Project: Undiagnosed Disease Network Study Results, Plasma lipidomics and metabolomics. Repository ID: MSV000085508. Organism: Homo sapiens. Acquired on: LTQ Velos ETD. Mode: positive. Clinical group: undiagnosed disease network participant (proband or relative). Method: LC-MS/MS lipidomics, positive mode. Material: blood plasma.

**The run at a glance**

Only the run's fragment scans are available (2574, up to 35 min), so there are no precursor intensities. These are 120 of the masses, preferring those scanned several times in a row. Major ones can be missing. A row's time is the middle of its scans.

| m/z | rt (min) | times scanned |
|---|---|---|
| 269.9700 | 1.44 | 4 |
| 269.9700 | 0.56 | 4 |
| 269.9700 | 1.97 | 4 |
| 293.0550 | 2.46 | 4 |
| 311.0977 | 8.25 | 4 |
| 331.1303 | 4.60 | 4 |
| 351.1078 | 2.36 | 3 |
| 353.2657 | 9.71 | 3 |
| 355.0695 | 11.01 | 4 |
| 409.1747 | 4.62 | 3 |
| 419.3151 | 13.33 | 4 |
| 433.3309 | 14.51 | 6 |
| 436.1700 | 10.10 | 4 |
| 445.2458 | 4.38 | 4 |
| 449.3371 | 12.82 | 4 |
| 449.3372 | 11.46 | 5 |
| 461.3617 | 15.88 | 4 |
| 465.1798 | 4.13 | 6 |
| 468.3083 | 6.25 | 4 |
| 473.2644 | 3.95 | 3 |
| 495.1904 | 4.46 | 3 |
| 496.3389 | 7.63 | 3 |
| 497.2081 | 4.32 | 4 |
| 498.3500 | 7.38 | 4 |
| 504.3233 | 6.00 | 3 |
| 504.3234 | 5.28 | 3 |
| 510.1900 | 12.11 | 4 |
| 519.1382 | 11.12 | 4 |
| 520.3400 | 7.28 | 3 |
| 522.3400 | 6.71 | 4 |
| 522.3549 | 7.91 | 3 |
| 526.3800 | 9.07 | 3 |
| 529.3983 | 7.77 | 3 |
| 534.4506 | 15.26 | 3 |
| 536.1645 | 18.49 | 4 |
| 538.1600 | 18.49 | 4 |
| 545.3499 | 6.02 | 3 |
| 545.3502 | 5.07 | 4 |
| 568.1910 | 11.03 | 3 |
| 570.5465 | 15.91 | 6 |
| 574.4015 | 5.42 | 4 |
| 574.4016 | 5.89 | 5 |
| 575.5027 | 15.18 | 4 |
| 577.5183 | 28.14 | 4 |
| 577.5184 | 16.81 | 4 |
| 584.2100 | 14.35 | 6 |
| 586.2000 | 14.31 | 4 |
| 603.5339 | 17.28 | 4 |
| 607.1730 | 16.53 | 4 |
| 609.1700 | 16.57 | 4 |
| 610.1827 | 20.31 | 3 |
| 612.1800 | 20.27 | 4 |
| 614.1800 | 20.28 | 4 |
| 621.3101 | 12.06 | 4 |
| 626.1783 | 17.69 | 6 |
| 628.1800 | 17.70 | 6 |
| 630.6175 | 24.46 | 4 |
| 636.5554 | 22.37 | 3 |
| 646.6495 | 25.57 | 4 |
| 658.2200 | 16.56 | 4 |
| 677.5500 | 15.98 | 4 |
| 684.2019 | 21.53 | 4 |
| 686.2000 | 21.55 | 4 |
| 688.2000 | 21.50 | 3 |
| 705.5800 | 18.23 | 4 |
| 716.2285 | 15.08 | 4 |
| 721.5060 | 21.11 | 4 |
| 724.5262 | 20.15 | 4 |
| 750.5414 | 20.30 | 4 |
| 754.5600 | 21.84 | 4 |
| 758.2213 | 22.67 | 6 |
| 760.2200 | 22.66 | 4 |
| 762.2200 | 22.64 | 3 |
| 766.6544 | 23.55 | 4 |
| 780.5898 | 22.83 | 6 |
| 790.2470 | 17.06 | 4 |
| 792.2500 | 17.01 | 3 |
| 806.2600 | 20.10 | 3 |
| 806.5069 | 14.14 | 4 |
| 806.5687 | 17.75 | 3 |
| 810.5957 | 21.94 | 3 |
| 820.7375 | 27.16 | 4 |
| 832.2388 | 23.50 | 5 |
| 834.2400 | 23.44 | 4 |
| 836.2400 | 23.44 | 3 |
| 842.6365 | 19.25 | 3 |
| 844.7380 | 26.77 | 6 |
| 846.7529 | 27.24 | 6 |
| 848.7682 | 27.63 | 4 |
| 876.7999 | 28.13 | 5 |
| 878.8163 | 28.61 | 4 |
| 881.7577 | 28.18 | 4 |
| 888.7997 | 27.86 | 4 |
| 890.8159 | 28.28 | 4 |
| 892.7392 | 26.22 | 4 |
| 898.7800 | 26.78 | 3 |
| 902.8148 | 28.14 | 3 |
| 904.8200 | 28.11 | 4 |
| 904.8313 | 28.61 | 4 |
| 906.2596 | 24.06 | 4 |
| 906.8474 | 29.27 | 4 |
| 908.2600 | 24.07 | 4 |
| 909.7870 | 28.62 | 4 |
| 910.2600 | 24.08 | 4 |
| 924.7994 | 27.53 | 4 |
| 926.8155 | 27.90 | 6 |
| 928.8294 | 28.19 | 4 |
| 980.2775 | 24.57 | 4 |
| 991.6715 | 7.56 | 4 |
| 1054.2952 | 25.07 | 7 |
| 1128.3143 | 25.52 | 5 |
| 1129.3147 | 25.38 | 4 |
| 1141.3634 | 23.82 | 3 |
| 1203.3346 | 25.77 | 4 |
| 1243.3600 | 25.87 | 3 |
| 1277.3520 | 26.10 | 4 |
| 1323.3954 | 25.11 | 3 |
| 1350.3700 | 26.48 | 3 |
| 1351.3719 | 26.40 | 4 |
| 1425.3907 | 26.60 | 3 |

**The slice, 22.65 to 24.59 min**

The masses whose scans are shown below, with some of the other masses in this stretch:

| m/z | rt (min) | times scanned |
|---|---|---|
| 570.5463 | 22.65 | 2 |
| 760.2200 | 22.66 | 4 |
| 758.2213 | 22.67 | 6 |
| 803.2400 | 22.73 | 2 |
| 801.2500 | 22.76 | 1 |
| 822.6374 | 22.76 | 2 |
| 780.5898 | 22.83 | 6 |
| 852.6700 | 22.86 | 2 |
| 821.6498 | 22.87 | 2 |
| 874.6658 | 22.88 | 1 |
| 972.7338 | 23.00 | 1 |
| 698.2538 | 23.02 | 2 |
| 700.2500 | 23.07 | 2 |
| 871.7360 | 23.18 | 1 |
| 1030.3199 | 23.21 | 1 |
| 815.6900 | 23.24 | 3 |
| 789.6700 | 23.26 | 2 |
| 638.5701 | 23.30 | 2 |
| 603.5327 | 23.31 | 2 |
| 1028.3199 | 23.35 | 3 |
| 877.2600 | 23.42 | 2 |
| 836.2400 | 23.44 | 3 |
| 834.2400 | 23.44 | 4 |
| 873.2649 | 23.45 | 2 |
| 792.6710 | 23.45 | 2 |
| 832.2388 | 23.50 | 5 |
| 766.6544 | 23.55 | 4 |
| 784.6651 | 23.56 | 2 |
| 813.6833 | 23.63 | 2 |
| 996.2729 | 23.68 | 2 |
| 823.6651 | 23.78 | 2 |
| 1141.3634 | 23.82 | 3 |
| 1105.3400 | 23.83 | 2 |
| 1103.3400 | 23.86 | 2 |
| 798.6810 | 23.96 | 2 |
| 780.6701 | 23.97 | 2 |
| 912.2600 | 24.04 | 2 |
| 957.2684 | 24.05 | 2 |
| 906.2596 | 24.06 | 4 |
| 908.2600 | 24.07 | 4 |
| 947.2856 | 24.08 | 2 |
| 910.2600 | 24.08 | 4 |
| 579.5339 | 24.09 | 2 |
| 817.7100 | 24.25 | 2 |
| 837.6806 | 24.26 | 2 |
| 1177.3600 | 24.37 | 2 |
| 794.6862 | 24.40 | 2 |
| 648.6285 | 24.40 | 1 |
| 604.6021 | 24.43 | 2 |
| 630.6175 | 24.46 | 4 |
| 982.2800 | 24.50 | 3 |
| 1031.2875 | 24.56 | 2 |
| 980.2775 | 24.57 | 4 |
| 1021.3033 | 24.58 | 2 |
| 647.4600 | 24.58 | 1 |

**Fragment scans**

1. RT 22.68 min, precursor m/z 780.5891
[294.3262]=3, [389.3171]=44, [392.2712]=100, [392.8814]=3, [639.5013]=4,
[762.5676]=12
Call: Ion formula probably C45H83NO7P+.
Assigned peaks: 389.3171: C22H46O3P+

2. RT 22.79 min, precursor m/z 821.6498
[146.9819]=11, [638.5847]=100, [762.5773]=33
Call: Ion C46H91N2NaO6P+, likely [M+Na]+ of C46H91N2O6P; structure open. Likely class: Sphingolipids.
Assigned peaks: 762.5773: C43H82NNaO6P+ (loss of C3H9N); 638.5847: C41H77NNaO2+; 146.9819: C2H5NaO4P+

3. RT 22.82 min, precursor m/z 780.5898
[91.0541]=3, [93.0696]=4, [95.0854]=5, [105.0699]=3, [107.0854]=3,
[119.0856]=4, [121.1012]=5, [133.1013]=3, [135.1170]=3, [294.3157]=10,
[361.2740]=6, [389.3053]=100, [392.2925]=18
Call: The ion is C45H83NO7P+. Likely class: Glycerophospholipids.
Assigned peaks: 392.2925: C20H43NO4P+; 389.3053: C25H41O3+; 361.2740: C23H37O3+; 294.3157: C20H40N+; 121.1012: C9H13+; 119.0856: C9H11+; 95.0854: C7H11+

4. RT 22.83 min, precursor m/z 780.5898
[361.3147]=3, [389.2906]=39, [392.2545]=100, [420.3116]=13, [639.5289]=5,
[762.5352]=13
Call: Ion formula probably C45H83NO7P+.

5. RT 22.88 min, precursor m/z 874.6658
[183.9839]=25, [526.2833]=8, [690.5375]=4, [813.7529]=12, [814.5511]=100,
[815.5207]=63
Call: Ion formula probably C52H93NO7P+. This scan alone may not settle the call. Much of the strong signal is not assigned to this ion.

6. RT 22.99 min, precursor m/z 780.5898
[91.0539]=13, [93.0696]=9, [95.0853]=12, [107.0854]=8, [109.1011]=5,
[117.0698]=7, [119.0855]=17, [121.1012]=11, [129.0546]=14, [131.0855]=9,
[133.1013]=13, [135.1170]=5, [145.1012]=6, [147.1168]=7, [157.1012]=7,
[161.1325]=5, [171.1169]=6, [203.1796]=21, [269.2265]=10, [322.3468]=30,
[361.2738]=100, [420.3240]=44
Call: The ion is C45H83NO7P+. Likely class: Glycerophospholipids.
Assigned peaks: 420.3240: C22H47NO4P+; 361.2738: C23H37O3+; 322.3468: C22H44N+; 269.2265: C20H29+; 203.1796: C15H23+; 171.1169: C13H15+; 161.1325: C12H17+; 157.1012: C12H13+; 147.1168: C11H15+; 145.1012: C11H13+; 135.1170: C10H15+; 133.1013: C10H13+; 131.0855: C10H11+; 129.0546: C6H9O3+; 121.1012: C9H13+; 119.0855: C9H11+; 117.0698: C9H9+; 109.1011: C8H13+; 107.0854: C8H11+; 95.0853: C7H11+; 93.0696: C7H9+; 91.0539: C7H7+

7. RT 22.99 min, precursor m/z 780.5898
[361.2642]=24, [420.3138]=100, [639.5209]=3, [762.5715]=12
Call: Ion formula probably C45H83NO7P+. Likely class: Glycerophospholipids. This scan alone may not settle the call.

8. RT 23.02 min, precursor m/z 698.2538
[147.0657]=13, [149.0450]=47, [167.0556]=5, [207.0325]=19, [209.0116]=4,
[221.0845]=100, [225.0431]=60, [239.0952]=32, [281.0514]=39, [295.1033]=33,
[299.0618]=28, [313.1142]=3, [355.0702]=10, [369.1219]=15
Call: Fragments with one fitting formula: 149.0450 C5H9O5+, 147.0657 C6H11O4+.

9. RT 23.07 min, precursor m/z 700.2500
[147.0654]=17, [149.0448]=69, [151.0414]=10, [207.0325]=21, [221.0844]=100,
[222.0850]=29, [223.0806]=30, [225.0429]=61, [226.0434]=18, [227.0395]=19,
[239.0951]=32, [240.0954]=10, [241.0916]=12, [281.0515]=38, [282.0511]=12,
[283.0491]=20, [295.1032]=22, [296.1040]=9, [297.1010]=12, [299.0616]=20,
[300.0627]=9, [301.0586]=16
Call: Fragments with one fitting formula: 149.0448 C5H9O5+, 147.0654 C6H11O4+.

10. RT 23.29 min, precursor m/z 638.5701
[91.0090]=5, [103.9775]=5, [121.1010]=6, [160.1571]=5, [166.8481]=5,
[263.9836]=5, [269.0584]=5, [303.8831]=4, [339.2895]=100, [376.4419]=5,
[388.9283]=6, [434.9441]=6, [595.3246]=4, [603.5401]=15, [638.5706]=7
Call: Ion C39H76NO5+, likely [M+NH4]+ of C39H72O5; structure open. Likely class: Glycerolipids.
Assigned peaks: 638.5706: C39H76NO5+ (precursor); 339.2895: C21H39O3+; 121.1010: C9H13+

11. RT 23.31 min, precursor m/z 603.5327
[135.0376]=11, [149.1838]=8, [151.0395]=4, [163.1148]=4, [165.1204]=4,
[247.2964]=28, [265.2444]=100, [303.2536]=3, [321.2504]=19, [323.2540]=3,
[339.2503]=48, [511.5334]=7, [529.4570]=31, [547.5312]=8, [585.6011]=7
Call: Ion formula probably C39H71O4+. This scan alone may not settle the call. Much of the strong signal is not assigned to this ion.

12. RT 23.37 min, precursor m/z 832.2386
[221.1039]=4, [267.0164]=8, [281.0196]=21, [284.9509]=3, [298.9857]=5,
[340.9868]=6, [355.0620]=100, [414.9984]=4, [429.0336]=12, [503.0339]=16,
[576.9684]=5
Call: Reads as siloxane background ion. This scan alone may not settle the call.

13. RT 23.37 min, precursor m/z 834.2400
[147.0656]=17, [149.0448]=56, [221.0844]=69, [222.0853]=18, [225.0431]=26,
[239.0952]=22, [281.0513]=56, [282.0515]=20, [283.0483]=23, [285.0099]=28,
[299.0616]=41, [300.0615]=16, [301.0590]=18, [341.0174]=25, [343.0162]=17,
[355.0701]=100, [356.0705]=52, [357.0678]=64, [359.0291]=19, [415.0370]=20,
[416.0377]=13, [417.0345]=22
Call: Fragments with one fitting formula: 149.0448 C5H9O5+, 147.0656 C6H11O4+.

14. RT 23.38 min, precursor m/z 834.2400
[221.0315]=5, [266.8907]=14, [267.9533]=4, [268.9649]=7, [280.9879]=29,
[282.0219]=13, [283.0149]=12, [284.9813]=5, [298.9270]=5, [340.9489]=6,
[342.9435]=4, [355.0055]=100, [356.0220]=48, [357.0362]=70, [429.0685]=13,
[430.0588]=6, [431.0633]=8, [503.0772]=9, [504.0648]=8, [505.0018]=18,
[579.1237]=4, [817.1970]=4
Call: Reads as siloxane background ion. This scan alone may not settle the call.

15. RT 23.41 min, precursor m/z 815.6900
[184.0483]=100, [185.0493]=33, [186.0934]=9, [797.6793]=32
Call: Ion formula probably C47H94N2O6P+. The selected precursor is its M+2 isotope peak.

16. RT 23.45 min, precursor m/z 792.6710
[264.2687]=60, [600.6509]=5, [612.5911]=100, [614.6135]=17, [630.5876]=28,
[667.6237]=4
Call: Likely the lipid HexCer 42:2;O2 (C48H91NO8, [M+H-H2O]+).
Assigned peaks: 667.6237: C42H83O5+; 612.5911: C38H78NO4+; 264.2687: C18H34N+

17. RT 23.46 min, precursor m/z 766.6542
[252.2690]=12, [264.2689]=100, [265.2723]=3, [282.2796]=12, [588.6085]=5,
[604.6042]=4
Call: Ion C46H88NO7+, likely [M+H-H2O]+ of C46H89NO8; structure open. Likely class: Sphingolipids.
Assigned peaks: 588.6085: C40H78NO+; 282.2796: C18H36NO+; 264.2689: C18H34N+; 252.2690: C17H34N+

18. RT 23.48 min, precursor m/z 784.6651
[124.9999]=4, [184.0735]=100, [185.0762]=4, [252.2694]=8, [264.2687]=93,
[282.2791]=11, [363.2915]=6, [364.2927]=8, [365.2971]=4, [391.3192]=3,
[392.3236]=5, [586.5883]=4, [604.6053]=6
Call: Fragments are those of a hexosylceramide. Mass fits HexCer 18:1;O2/22:0, C46H89NO8, as [M+H]+.
Assigned peaks: 282.2791: C18H36NO+; 264.2687: C18H34N+; 252.2694: C17H34N+

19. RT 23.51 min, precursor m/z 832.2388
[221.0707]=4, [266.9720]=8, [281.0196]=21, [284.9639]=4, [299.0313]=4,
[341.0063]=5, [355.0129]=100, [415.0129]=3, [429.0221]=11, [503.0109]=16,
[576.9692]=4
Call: Reads as siloxane background ion. This scan alone may not settle the call.

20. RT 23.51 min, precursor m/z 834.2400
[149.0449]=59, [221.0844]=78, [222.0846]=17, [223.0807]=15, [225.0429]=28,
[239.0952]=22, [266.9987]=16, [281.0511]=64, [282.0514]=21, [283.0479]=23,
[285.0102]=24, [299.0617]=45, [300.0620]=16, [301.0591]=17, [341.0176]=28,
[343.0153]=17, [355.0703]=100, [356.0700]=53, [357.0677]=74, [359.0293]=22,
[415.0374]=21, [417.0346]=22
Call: Fragments with one fitting formula: 149.0449 C5H9O5+.

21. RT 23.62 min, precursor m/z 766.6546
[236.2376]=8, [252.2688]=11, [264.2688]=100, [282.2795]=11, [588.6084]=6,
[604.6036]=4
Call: Ion C46H88NO7+, likely [M+H-H2O]+ of C46H89NO8; structure open.
Assigned peaks: 588.6084: C40H78NO+; 282.2795: C18H36NO+; 264.2688: C18H34N+; 252.2688: C17H34N+; 236.2376: C16H30N+

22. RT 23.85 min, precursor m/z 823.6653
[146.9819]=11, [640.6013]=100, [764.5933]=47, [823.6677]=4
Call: Ion C46H93N2NaO6P+, likely [M+Na]+ of C46H93N2O6P; structure open. Likely class: Sphingolipids.
Assigned peaks: 823.6677: C46H93N2NaO6P+ (precursor); 764.5933: C43H84NNaO6P+ (loss of C3H9N); 146.9819: C2H5NaO4P+

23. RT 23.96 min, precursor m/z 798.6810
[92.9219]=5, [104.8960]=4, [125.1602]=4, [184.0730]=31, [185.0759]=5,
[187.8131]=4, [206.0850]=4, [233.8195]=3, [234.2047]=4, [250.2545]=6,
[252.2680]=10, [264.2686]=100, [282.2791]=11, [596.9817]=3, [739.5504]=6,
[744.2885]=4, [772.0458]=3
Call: HexCer 18:1;O2/23:0, C47H91NO8, [M+H]+; hexosylceramide by its class-specific fragments.
Assigned peaks: 282.2791: C18H36NO+; 264.2686: C18H34N+; 252.2680: C17H34N+

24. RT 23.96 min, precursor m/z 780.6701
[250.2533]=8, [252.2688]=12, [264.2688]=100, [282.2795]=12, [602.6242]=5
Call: Ion C47H90NO7+, likely [M+H-H2O]+ of C47H91NO8; structure open. Likely class: Sphingolipids.
Assigned peaks: 602.6242: C41H80NO+; 282.2795: C18H36NO+; 264.2688: C18H34N+; 252.2688: C17H34N+; 250.2533: C17H32N+

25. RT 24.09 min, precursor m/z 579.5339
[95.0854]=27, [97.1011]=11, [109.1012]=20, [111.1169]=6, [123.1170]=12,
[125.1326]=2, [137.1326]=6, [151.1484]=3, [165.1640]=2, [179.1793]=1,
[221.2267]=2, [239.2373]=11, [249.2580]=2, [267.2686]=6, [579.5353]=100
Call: The ion is C37H71O4+. Likely class: Glycerolipids.
Assigned peaks: 579.5353: C37H71O4+ (precursor); 267.2686: C18H35O+; 249.2580: C18H33+; 239.2373: C16H31O+; 221.2267: C16H29+; 165.1640: C12H21+; 151.1484: C11H19+; 137.1326: C10H17+; 125.1326: C9H17+; 123.1170: C9H15+; 111.1169: C8H15+; 109.1012: C8H13+; 97.1011: C7H13+; 95.0854: C7H11+

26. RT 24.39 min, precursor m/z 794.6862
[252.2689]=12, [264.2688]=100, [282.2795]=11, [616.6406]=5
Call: Ion C48H92NO7+, likely [M+H-H2O]+ of C48H93NO8; structure open. Likely class: Sphingolipids.
Assigned peaks: 616.6406: C42H82NO+; 282.2795: C18H36NO+; 264.2688: C18H34N+; 252.2689: C17H34N+

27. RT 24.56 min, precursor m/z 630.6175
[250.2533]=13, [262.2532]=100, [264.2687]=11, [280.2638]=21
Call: The ion is C42H80NO2+. Likely class: Fatty Acyls.
Assigned peaks: 280.2638: C18H34NO+; 264.2687: C18H34N+; 262.2532: C18H32N+; 250.2533: C17H32N+

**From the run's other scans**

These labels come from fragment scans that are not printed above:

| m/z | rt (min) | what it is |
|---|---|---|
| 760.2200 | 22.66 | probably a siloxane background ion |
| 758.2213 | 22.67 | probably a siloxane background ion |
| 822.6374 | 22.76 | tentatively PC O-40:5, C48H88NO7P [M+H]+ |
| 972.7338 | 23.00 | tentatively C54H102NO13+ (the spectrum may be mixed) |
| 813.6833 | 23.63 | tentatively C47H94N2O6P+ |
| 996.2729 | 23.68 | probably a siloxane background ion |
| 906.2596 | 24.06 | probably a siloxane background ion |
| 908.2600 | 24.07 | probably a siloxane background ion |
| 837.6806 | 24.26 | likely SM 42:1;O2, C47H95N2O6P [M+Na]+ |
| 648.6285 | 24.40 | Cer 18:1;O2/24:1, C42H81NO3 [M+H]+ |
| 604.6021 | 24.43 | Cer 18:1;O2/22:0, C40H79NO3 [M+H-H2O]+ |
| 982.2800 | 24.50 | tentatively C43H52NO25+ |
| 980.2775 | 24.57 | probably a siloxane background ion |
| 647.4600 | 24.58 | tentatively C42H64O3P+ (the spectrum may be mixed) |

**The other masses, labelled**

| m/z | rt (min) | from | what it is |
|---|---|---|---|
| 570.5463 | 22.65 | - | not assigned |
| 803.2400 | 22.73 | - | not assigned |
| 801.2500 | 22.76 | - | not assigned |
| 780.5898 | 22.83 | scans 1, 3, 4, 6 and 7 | tentatively C45H83NO7P+ |
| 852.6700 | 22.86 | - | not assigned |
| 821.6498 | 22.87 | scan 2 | probably C46H91N2O6P [M+Na]+ |
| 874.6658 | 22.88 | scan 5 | tentatively C52H93NO7P+ (the spectrum may be mixed) |
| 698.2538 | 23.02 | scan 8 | not assigned |
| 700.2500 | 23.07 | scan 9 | not assigned |
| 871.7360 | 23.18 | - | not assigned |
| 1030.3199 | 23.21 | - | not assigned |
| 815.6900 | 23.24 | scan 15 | perhaps an isotope peak of C47H94N2O6P+ |
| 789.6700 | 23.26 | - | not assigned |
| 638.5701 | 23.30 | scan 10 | probably C39H72O5 [M+NH4]+ |
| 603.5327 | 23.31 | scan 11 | tentatively C39H71O4+ (the spectrum may be mixed) |
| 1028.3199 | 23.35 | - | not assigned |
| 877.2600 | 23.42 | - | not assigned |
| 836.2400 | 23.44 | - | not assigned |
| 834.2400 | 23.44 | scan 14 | probably a siloxane background ion |
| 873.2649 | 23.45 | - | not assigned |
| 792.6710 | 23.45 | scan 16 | likely HexCer 42:2;O2, C48H91NO8 [M+H-H2O]+ |
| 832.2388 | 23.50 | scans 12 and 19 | probably a siloxane background ion |
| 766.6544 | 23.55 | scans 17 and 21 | probably C46H89NO8 [M+H-H2O]+ |
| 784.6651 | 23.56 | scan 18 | HexCer 18:1;O2/22:0, C46H89NO8 [M+H]+ |
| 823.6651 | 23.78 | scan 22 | probably C46H93N2O6P [M+Na]+ |
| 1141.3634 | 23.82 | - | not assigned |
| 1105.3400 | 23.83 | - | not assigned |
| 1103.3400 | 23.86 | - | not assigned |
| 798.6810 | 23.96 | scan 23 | HexCer 18:1;O2/23:0, C47H91NO8 [M+H]+ |
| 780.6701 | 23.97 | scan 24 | probably C47H91NO8 [M+H-H2O]+ |
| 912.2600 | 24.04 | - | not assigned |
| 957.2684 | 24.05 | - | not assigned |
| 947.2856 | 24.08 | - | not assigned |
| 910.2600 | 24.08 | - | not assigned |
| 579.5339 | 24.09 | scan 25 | C37H71O4+ |
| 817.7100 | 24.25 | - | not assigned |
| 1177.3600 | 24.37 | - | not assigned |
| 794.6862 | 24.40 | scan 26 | probably C48H93NO8 [M+H-H2O]+ |
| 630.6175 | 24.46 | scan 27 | C42H80NO2+ |
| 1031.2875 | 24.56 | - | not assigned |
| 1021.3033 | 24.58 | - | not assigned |